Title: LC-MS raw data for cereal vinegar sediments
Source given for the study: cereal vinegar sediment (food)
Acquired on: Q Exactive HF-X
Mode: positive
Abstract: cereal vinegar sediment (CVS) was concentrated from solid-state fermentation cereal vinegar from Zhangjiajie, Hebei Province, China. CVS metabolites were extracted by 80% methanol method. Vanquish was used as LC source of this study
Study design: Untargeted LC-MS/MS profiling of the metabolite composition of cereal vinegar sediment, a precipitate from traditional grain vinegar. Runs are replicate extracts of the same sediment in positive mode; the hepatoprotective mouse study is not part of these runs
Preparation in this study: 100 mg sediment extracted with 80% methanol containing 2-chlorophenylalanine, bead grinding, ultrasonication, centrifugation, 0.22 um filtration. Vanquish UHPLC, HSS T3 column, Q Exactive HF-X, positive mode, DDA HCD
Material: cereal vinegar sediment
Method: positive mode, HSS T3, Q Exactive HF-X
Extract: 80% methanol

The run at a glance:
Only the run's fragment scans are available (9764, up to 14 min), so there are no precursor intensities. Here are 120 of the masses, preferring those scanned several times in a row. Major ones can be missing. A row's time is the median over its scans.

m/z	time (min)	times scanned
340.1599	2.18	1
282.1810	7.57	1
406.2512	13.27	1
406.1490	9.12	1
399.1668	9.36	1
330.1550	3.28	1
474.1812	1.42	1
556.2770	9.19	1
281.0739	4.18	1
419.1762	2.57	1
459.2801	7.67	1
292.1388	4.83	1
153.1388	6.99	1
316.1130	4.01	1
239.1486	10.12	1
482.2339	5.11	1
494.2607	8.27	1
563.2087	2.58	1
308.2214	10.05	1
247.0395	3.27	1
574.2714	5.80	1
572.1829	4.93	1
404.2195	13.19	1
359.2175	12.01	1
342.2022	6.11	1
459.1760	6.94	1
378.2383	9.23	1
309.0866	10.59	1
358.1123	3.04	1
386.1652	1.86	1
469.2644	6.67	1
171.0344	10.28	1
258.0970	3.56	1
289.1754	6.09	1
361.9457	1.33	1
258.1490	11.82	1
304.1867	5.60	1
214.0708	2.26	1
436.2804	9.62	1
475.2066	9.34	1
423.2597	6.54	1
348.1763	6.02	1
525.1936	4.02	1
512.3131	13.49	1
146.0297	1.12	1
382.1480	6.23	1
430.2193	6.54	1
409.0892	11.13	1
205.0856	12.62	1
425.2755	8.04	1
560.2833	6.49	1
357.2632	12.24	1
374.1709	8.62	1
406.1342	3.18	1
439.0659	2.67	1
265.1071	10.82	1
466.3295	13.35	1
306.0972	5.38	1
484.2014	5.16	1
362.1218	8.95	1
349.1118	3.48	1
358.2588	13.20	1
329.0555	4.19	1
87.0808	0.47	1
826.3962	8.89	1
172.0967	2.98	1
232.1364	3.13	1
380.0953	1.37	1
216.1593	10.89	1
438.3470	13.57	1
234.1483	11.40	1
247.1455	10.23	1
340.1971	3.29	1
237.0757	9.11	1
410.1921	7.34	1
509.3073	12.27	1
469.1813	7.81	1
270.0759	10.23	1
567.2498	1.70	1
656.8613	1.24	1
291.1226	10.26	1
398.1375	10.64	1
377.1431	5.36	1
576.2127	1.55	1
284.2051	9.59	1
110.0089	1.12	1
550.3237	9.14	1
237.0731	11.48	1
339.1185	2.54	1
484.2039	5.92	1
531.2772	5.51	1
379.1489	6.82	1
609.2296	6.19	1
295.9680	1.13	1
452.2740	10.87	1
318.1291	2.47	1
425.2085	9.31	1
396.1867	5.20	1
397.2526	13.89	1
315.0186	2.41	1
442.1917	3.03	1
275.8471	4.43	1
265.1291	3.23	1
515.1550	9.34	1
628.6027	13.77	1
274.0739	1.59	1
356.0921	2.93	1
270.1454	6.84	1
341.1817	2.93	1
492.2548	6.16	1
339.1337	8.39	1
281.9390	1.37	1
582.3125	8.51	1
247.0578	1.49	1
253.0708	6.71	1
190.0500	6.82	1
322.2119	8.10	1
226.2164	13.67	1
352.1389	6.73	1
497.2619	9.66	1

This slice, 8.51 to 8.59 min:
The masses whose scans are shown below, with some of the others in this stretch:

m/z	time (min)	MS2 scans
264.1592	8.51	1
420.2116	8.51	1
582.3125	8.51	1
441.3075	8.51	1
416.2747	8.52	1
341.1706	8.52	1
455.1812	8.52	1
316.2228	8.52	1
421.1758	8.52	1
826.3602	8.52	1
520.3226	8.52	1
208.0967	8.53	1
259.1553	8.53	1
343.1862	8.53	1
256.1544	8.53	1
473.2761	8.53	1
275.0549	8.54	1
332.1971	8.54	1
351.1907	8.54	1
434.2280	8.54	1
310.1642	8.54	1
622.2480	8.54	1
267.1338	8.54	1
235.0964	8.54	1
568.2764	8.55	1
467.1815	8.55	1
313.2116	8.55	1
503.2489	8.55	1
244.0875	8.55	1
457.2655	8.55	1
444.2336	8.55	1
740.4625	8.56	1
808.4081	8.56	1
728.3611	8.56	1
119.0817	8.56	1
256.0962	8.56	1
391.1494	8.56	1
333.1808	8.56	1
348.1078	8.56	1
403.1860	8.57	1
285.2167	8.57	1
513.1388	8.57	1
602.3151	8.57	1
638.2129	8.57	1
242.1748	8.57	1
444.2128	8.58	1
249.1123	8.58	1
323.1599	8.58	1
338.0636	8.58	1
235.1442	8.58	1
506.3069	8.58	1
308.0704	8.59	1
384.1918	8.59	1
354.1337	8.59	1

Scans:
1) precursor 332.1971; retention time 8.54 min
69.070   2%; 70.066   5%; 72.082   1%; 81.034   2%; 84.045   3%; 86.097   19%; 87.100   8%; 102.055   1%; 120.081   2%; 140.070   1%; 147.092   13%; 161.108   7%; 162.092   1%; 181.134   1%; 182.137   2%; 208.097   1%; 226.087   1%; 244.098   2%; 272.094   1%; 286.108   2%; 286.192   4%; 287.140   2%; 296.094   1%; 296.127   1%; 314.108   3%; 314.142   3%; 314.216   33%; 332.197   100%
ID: Best ion formula, uncertain: C18H26N3O3+. Another ion of the same compound would help confirm this.
Peak assignments:
  69.070: C5H9+
  70.066: C4H8N+
  72.082: C4H10N+
  81.034: C5H5O+
  84.045: C4H6NO+
  86.097: C5H12N+
  102.055: C4H8NO2+
  120.081: C8H10N+
  147.092: C9H11N2+ loss of C9H15NO3
  161.108: C10H13N2+ loss of C8H13NO3
  208.097: C11H14NO3+ loss of C7H12N2
  244.098: C14H14NO3+ loss of C4H12N2
  286.192: C17H24N3O+ loss of CH2O2
  287.140: C16H19N2O3+ loss of C2H7N
  332.197: C18H26N3O3+ (precursor)

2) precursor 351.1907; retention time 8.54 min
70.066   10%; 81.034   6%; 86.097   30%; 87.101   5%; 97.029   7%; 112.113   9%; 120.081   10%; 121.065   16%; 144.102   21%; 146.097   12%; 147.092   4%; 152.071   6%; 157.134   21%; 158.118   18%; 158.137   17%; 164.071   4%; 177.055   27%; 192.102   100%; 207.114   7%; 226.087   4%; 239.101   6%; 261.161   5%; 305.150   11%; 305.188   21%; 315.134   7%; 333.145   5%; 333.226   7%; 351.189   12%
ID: C18H27N2O5+; most likely C18H26N2O5 as [M+H]+. No structure assigned. Likely class: Carboxylic acids and derivatives.
Peak assignments:
  70.066: C4H8N+
  81.034: C5H5O+
  86.097: C5H12N+
  97.029: C5H5O2+
  112.113: C7H14N+
  120.081: C8H10N+
  121.065: C8H9O+
  144.102: C7H14NO2+
  146.097: C10H12N+
  147.092: C9H11N2+
  152.071: C8H10NO2+ loss of C10H17NO3
  157.134: C8H17N2O+ loss of C10H10O4
  158.118: C8H16NO2+ loss of C10H11NO3
  164.071: C9H10NO2+ loss of C9H17NO3
  177.055: C10H9O3+ loss of C8H18N2O2
  192.102: C11H14NO2+ loss of C7H13NO3
  207.114: C11H15N2O2+ loss of C7H12O3
  261.161: C15H21N2O2+ loss of C3H6O3
  305.150: C16H21N2O4+ loss of C2H6O
  305.188: C17H25N2O3+ loss of CH2O2
  351.189: C18H27N2O5+ (precursor)

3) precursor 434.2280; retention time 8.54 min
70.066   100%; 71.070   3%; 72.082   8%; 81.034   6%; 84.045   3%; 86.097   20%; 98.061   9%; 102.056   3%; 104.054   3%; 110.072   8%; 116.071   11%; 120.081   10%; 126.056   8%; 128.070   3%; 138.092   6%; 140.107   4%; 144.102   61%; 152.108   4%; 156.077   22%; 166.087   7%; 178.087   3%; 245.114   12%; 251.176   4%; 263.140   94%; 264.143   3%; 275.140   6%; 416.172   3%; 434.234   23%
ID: C22H32N3O6+; most likely C22H31N3O6 as [M+H]+. No structure assigned.
Peak assignments:
  70.066: C4H8N+
  72.082: C4H10N+
  81.034: C5H5O+
  86.097: C5H12N+
  98.061: C5H8NO+
  110.072: C5H8N3+
  116.071: C5H10NO2+
  120.081: C8H10N+
  126.056: C6H8NO2+
  138.092: C8H12NO+
  144.102: C7H14NO2+
  156.077: C6H10N3O2+
  166.087: C9H12NO2+
  245.114: C10H17N2O5+ loss of C12H15NO
  263.140: C14H19N2O3+ loss of C8H13NO3
  275.140: C15H19N2O3+ loss of C7H13NO3
  434.234: C22H32N3O6+ (precursor)

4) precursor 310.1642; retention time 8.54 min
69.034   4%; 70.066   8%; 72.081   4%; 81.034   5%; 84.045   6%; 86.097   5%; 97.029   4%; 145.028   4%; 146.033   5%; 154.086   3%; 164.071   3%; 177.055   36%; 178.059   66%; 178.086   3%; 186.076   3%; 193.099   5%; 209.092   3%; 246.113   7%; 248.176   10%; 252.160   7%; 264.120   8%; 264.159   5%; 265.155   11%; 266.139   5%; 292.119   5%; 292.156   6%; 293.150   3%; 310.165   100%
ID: Small ions: 97.029 C5H5O2+, 86.097 C5H12N+, 84.045 C4H6NO+, 81.034 C5H5O+, 72.081 C4H10N+, 70.066 C4H8N+, 69.034 C4H5O+.

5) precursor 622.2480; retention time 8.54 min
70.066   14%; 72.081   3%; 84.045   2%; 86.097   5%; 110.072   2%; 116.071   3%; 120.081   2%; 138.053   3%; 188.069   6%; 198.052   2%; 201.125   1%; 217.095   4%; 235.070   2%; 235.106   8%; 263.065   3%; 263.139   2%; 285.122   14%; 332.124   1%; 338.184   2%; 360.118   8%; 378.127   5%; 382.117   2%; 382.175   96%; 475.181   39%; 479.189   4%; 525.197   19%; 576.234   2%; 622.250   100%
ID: Small ions: 86.097 C5H12N+, 70.066 C4H8N+. Possible markers: 70.066 (proline immonium).

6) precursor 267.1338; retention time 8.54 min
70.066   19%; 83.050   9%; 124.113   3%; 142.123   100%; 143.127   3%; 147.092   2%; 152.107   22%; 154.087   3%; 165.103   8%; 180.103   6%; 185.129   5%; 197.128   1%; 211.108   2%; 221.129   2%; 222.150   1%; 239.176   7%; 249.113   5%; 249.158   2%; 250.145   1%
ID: The ion is C13H19N2O4+.
Peak assignments:
  70.066: C4H8N+ loss of C9H11NO4
  83.050: C5H7O+ loss of C8H12N2O3
  142.123: C8H16NO+ loss of C5H3NO3
  152.107: C9H14NO+ loss of C4H5NO3
  165.103: C9H13N2O+ loss of C4H6O3
  180.103: C10H14NO2+ loss of C3H5NO2
  185.129: C9H17N2O2+ loss of C4H2O2

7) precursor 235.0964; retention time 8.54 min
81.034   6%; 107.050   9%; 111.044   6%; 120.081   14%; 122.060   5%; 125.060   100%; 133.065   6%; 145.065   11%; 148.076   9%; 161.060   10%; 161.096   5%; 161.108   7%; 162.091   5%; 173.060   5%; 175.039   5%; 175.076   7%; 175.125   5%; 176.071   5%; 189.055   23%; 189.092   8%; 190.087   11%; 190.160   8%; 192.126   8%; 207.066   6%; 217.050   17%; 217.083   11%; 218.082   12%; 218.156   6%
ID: Mass differences fit C2H6O to 189.055. Ranked ion formulas (unconfirmed): C13H15O4+, score 0.93. Top candidate: [M+H]+ of C13H14O4. Assuming C13H15O4+: fragments: 207.066 C11H11O4+, 189.092 C12H13O2+, 189.055 C11H9O3+, 175.076 C11H11O2+, 175.039 C10H7O3+, 173.060 C11H9O2+, 161.096 C11H13O+, 161.060 C10H9O2+, 145.065 C10H9O+, 133.065 C9H9O+, 125.060 C7H9O2+, 111.044 C6H7O2+, 107.050 C7H7O+, 81.034 C5H5O+.

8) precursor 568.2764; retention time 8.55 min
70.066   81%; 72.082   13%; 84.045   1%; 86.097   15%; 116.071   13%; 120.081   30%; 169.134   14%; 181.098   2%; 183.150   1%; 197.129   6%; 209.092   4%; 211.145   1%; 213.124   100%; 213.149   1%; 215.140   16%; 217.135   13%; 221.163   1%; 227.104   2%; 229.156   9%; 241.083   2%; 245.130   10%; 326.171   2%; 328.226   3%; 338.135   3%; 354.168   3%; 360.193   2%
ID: C29H38N5O7+; most likely C29H37N5O7 as [M+H]+. No structure assigned.
Peak assignments:
  70.066: C4H8N+
  72.082: C4H10N+
  86.097: C5H12N+
  116.071: C5H10NO2+
  120.081: C8H10N+
  169.134: C9H17N2O+
  197.129: C10H17N2O2+
  213.124: C10H17N2O3+
  215.140: C10H19N2O3+
  217.135: C13H17N2O+
  229.156: C11H21N2O3+
  245.130: C14H17N2O2+
Structure candidates for C29H37N5O7 [M+H]+, most likely first:
  O=C1CCC(C(=O)N2CCCC2C(=O)NC(Cc2ccccc2)C(=O)N2CCCC2C(=O)N2CCCC2C(=O)O)N1 (in silico) 0.21
  something else 0.79

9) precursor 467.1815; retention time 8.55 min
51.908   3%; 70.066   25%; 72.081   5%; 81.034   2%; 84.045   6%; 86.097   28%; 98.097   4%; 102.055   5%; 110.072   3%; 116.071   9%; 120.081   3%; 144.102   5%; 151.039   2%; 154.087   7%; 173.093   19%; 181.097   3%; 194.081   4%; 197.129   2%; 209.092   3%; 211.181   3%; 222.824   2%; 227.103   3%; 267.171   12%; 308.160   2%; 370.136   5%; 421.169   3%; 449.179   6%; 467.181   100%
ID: Small ions: 173.093 C7H13N2O3+, 154.087 C8H12NO2+, 120.081 C8H10N+, 116.071 C5H10NO2+, 110.072 C5H8N3+, 102.055 C4H8NO2+, 98.097 C6H12N+, 86.097 C5H12N+, 84.045 C4H6NO+, 81.034 C5H5O+, 72.081 C4H10N+, 70.066 C4H8N+. Possible markers: 86.097 (leucine or isoleucine immonium), 84.045 (glutamate or glutamine fragment), 70.066 (proline immonium).

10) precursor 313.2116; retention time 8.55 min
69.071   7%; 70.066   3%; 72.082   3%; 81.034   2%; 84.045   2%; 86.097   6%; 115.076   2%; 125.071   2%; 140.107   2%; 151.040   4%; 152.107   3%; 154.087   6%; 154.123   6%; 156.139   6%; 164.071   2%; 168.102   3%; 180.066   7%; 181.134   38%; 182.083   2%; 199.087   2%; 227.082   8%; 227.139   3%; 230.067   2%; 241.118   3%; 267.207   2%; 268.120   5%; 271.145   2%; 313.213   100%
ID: Best ion formula, uncertain: C16H29N2O4+.
Peak assignments:
  69.071: C5H9+
  70.066: C4H8N+
  72.082: C4H10N+
  81.034: C5H5O+
  84.045: C4H6NO+
  86.097: C5H12N+
  115.076: C6H11O2+ loss of C10H18N2O2
  125.071: C6H9N2O+ loss of C10H20O3
  140.107: C8H14NO+ loss of C8H15NO3
  151.040: C8H7O3+
  152.107: C9H14NO+ loss of C7H15NO3
  154.087: C8H12NO2+ loss of C8H17NO2
  154.123: C9H16NO+ loss of C7H13NO3
  156.139: C9H18NO+ loss of C7H11NO3
  164.071: C9H10NO2+
  168.102: C9H14NO2+ loss of C7H15NO2
  181.134: C10H17N2O+ loss of C6H12O3
  182.083: C9H12NO3+ loss of C7H17NO
  227.139: C11H19N2O3+ loss of C5H10O
  241.118: C11H17N2O4+ loss of C5H12
  313.213: C16H29N2O4+ (precursor)

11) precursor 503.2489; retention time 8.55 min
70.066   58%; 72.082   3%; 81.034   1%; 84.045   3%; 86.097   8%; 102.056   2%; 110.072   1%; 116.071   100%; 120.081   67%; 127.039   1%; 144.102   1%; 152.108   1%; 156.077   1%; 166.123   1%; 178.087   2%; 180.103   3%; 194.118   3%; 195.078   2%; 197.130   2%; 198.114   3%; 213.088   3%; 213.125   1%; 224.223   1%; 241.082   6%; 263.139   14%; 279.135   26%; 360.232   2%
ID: C25H35N4O7+; most likely C25H34N4O7 as [M+H]+. No structure assigned.
Peak assignments:
  70.066: C4H8N+
  86.097: C5H12N+
  116.071: C5H10NO2+
  120.081: C8H10N+
  241.082: C10H13N2O5+
  263.139: C14H19N2O3+
  279.135: C14H19N2O4+

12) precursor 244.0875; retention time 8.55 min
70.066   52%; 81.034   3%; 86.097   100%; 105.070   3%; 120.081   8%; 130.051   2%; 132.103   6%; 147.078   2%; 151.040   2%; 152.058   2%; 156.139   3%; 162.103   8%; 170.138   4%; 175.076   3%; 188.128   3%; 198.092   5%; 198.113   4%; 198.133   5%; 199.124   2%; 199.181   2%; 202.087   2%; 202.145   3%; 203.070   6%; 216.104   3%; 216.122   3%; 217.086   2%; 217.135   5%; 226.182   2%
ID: Small ions: 132.103 C6H14NO2+, 86.097 C5H12N+, 70.066 C4H8N+. Possible markers: 86.097 (leucine or isoleucine immonium), 70.066 (proline immonium).

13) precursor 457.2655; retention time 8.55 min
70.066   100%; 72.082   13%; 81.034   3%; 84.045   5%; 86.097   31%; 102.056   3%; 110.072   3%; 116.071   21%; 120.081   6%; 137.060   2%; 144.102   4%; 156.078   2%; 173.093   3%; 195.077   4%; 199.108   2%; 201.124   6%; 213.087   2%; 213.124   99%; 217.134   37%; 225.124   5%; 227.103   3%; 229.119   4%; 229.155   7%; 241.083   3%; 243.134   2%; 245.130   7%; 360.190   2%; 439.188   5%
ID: C21H37N4O7+; most likely C21H36N4O7 as [M+H]+. No structure assigned.
Peak assignments:
  70.066: C4H8N+
  72.082: C4H10N+
  84.045: C4H6NO+
  86.097: C5H12N+
  116.071: C5H10NO2+
  120.081: C8H10N+
  201.124: C9H17N2O3+
  213.124: C10H17N2O3+
  217.134: C13H17N2O+
  225.124: C11H17N2O3+
  229.155: C11H21N2O3+
  245.130: C14H17N2O2+

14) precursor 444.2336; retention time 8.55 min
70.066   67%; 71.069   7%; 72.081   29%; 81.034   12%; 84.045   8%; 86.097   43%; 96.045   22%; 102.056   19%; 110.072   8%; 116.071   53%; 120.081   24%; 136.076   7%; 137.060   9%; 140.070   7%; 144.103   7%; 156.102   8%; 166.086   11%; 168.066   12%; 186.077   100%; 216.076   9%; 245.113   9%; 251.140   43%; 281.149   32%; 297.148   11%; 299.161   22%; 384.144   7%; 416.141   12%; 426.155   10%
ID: Small ions: 168.066 C8H10NO3+, 156.102 C8H14NO2+, 144.103 C7H14NO2+, 136.076 C8H10NO+, 120.081 C8H10N+, 116.071 C5H10NO2+, 110.072 C5H8N3+, 102.056 C4H8NO2+, 96.045 C5H6NO+, 86.097 C5H12N+, 84.045 C4H6NO+, 81.034 C5H5O+, 72.081 C4H10N+, 70.066 C4H8N+. Possible markers: 120.081 (phenylalanine immonium), 86.097 (leucine or isoleucine immonium), 70.066 (proline immonium). Ranked ion formulas (unconfirmed): C20H34N3O8+, score 0.41.

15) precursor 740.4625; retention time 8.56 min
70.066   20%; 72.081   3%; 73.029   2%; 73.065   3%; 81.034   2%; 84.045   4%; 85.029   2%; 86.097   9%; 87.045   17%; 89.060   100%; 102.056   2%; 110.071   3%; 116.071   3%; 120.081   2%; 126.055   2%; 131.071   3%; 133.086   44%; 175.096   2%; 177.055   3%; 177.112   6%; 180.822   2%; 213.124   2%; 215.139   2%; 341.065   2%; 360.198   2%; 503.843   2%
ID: The ion is C32H70NO17+. Likely class: Organooxygen compounds.
Peak assignments:
  87.045: C4H7O2+
  89.060: C4H9O2+
  133.086: C6H13O3+
  177.112: C8H17O4+

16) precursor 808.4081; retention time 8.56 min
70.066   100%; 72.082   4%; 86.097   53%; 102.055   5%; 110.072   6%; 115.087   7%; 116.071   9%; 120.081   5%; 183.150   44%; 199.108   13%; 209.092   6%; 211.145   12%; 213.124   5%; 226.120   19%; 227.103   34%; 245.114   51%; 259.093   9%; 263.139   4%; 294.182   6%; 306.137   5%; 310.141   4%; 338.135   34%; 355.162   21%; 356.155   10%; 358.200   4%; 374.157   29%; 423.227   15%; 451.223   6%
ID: C37H58N7O13+; most likely C37H57N7O13 as [M+H]+. No structure assigned.
Peak assignments:
  70.066: C4H8N+
  86.097: C5H12N+
  102.055: C4H8NO2+
  110.072: C5H8N3+
  115.087: C5H11N2O+
  116.071: C5H10NO2+
  120.081: C8H10N+
  183.150: C10H19N2O+
  199.108: C9H15N2O3+
  209.092: C10H13N2O3+
  211.145: C11H19N2O2+
  213.124: C10H17N2O3+
  226.120: C10H16N3O3+
  227.103: C10H15N2O4+
  245.114: C10H17N2O5+
  259.093: C10H15N2O6+
  294.182: C15H24N3O3+
  306.137: C17H16N5O+
  310.141: C14H20N3O5+
  338.135: C15H20N3O6+

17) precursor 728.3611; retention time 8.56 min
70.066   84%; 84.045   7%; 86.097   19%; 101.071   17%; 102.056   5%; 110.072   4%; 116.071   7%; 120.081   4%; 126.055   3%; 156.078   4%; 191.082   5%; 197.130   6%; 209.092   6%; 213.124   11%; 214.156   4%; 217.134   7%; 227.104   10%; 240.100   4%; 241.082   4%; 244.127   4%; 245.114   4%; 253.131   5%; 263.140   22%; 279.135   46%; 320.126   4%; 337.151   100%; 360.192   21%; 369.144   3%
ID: Small ions: 116.071 C5H10NO2+, 101.071 C4H9N2O+, 86.097 C5H12N+, 84.045 C4H6NO+, 70.066 C4H8N+. Possible markers: 86.097 (leucine or isoleucine immonium), 70.066 (proline immonium).

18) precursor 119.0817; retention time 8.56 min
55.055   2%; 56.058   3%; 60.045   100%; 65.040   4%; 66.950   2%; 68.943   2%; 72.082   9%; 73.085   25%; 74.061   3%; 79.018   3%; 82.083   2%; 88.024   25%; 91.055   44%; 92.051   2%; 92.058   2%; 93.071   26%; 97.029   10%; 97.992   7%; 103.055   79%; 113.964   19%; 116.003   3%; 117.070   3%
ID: Best ion formula, uncertain: C4H11N2O2+. This spectrum alone may not be enough to confirm it. Much of the strong signal is not assigned to this ion.

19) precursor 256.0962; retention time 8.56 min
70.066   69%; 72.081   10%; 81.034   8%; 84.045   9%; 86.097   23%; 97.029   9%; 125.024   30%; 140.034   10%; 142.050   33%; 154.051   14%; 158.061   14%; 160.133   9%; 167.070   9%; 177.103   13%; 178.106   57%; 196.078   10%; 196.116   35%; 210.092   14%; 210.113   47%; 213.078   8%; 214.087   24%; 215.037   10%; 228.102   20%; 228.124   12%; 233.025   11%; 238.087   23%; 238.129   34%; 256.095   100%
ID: Mass differences fit H2O to 238.087, CO to 228.102, C2H2O to 214.087, CH2O2 to 210.092. Small ions: 154.051 C7H8NO3+, 142.050 C6H8NO3+, 140.034 C6H6NO3+, 125.024 C6H5O3+, 97.029 C5H5O2+, 86.097 C5H12N+, 84.045 C4H6NO+, 81.034 C5H5O+, 72.081 C4H10N+, 70.066 C4H8N+. Possible markers: 86.097 (leucine or isoleucine immonium), 70.066 (proline immonium).

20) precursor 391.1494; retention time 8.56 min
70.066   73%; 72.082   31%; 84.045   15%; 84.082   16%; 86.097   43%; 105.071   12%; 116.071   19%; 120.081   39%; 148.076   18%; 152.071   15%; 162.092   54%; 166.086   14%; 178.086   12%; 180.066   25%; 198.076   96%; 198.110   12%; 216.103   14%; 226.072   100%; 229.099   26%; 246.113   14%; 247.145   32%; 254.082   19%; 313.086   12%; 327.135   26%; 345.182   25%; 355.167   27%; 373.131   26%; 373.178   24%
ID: Best ion formula, uncertain: C19H23N2O7+.
Peak assignments:
  70.066: C4H8N+
  72.082: C4H10N+
  84.045: C4H6NO+
  84.082: C5H10N+
  86.097: C5H12N+
  105.071: C8H9+
  116.071: C5H10NO2+
  120.081: C8H10N+
  148.076: C9H10NO+
  152.071: C8H10NO2+
  162.092: C10H12NO+
  166.086: C9H12NO2+
  180.066: C9H10NO3+
  216.103: C13H14NO2+ loss of C6H9NO5
  226.072: C10H12NO5+ loss of C9H11NO2
  229.099: C13H13N2O2+ loss of C6H10O5
  246.113: C14H16NO3+ loss of C5H7NO4
  247.145: C14H19N2O2+ loss of C5H4O5
  254.082: C15H12NO3+ loss of C4H11NO4
  327.135: C18H19N2O4+ loss of CH2O2 + H2O

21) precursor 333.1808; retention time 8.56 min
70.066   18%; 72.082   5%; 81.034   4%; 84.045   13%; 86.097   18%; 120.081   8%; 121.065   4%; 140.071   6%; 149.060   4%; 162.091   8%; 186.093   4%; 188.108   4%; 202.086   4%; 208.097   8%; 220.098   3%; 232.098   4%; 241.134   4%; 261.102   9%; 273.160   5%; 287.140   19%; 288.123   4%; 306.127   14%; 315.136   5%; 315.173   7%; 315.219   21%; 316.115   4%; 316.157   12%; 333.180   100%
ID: Mass differences fit NH3 to 316.157, H2O to 315.173, C2H6O to 287.140, C2H4O2 to 273.160. Small ions: 140.071 C7H10NO2+, 121.065 C8H9O+, 120.081 C8H10N+, 86.097 C5H12N+, 84.045 C4H6NO+, 81.034 C5H5O+, 72.082 C4H10N+, 70.066 C4H8N+. Possible markers: 120.081 (phenylalanine immonium), 86.097 (leucine or isoleucine immonium), 84.045 (glutamate or glutamine fragment).

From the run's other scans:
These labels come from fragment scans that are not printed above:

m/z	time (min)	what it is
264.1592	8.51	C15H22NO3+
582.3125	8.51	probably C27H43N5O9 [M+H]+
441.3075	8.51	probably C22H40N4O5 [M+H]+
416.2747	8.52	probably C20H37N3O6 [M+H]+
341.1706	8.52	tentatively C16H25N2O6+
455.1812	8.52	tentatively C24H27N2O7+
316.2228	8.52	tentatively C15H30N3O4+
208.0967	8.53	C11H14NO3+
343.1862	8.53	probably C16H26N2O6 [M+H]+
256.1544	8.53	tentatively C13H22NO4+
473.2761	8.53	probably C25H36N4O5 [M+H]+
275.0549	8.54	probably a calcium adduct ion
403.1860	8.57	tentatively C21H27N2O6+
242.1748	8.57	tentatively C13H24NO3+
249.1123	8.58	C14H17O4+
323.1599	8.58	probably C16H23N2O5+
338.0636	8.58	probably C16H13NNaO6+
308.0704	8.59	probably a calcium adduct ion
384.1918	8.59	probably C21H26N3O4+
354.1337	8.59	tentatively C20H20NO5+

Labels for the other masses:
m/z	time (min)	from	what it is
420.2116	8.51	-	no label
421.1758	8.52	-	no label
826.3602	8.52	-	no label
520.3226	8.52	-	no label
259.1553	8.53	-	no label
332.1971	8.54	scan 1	tentatively C18H26N3O3+
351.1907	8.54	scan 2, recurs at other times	probably C18H26N2O5 [M+H]+ (perhaps background, or a peak's tail)
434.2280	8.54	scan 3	probably C22H31N3O6 [M+H]+
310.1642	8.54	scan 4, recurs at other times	no label (perhaps background, or a peak's tail)
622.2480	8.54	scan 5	no label
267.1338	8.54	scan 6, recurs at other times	C13H19N2O4+ (perhaps background, or a peak's tail)
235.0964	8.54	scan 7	no label
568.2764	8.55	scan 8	probably C29H37N5O7 [M+H]+
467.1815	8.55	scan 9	no label
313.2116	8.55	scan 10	tentatively C16H29N2O4+
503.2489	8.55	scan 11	probably C25H34N4O7 [M+H]+
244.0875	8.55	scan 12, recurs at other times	no label (perhaps background, or a peak's tail)
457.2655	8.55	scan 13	probably C21H36N4O7 [M+H]+
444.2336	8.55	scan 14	no label
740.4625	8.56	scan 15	C32H70NO17+
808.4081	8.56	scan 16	probably C37H57N7O13 [M+H]+
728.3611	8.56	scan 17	no label
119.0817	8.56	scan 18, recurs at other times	tentatively C4H11N2O2+ (the spectrum may be mixed) (perhaps background, or a peak's tail)
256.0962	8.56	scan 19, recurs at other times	no label (perhaps background, or a peak's tail)
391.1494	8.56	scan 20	tentatively C19H23N2O7+
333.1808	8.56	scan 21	no label
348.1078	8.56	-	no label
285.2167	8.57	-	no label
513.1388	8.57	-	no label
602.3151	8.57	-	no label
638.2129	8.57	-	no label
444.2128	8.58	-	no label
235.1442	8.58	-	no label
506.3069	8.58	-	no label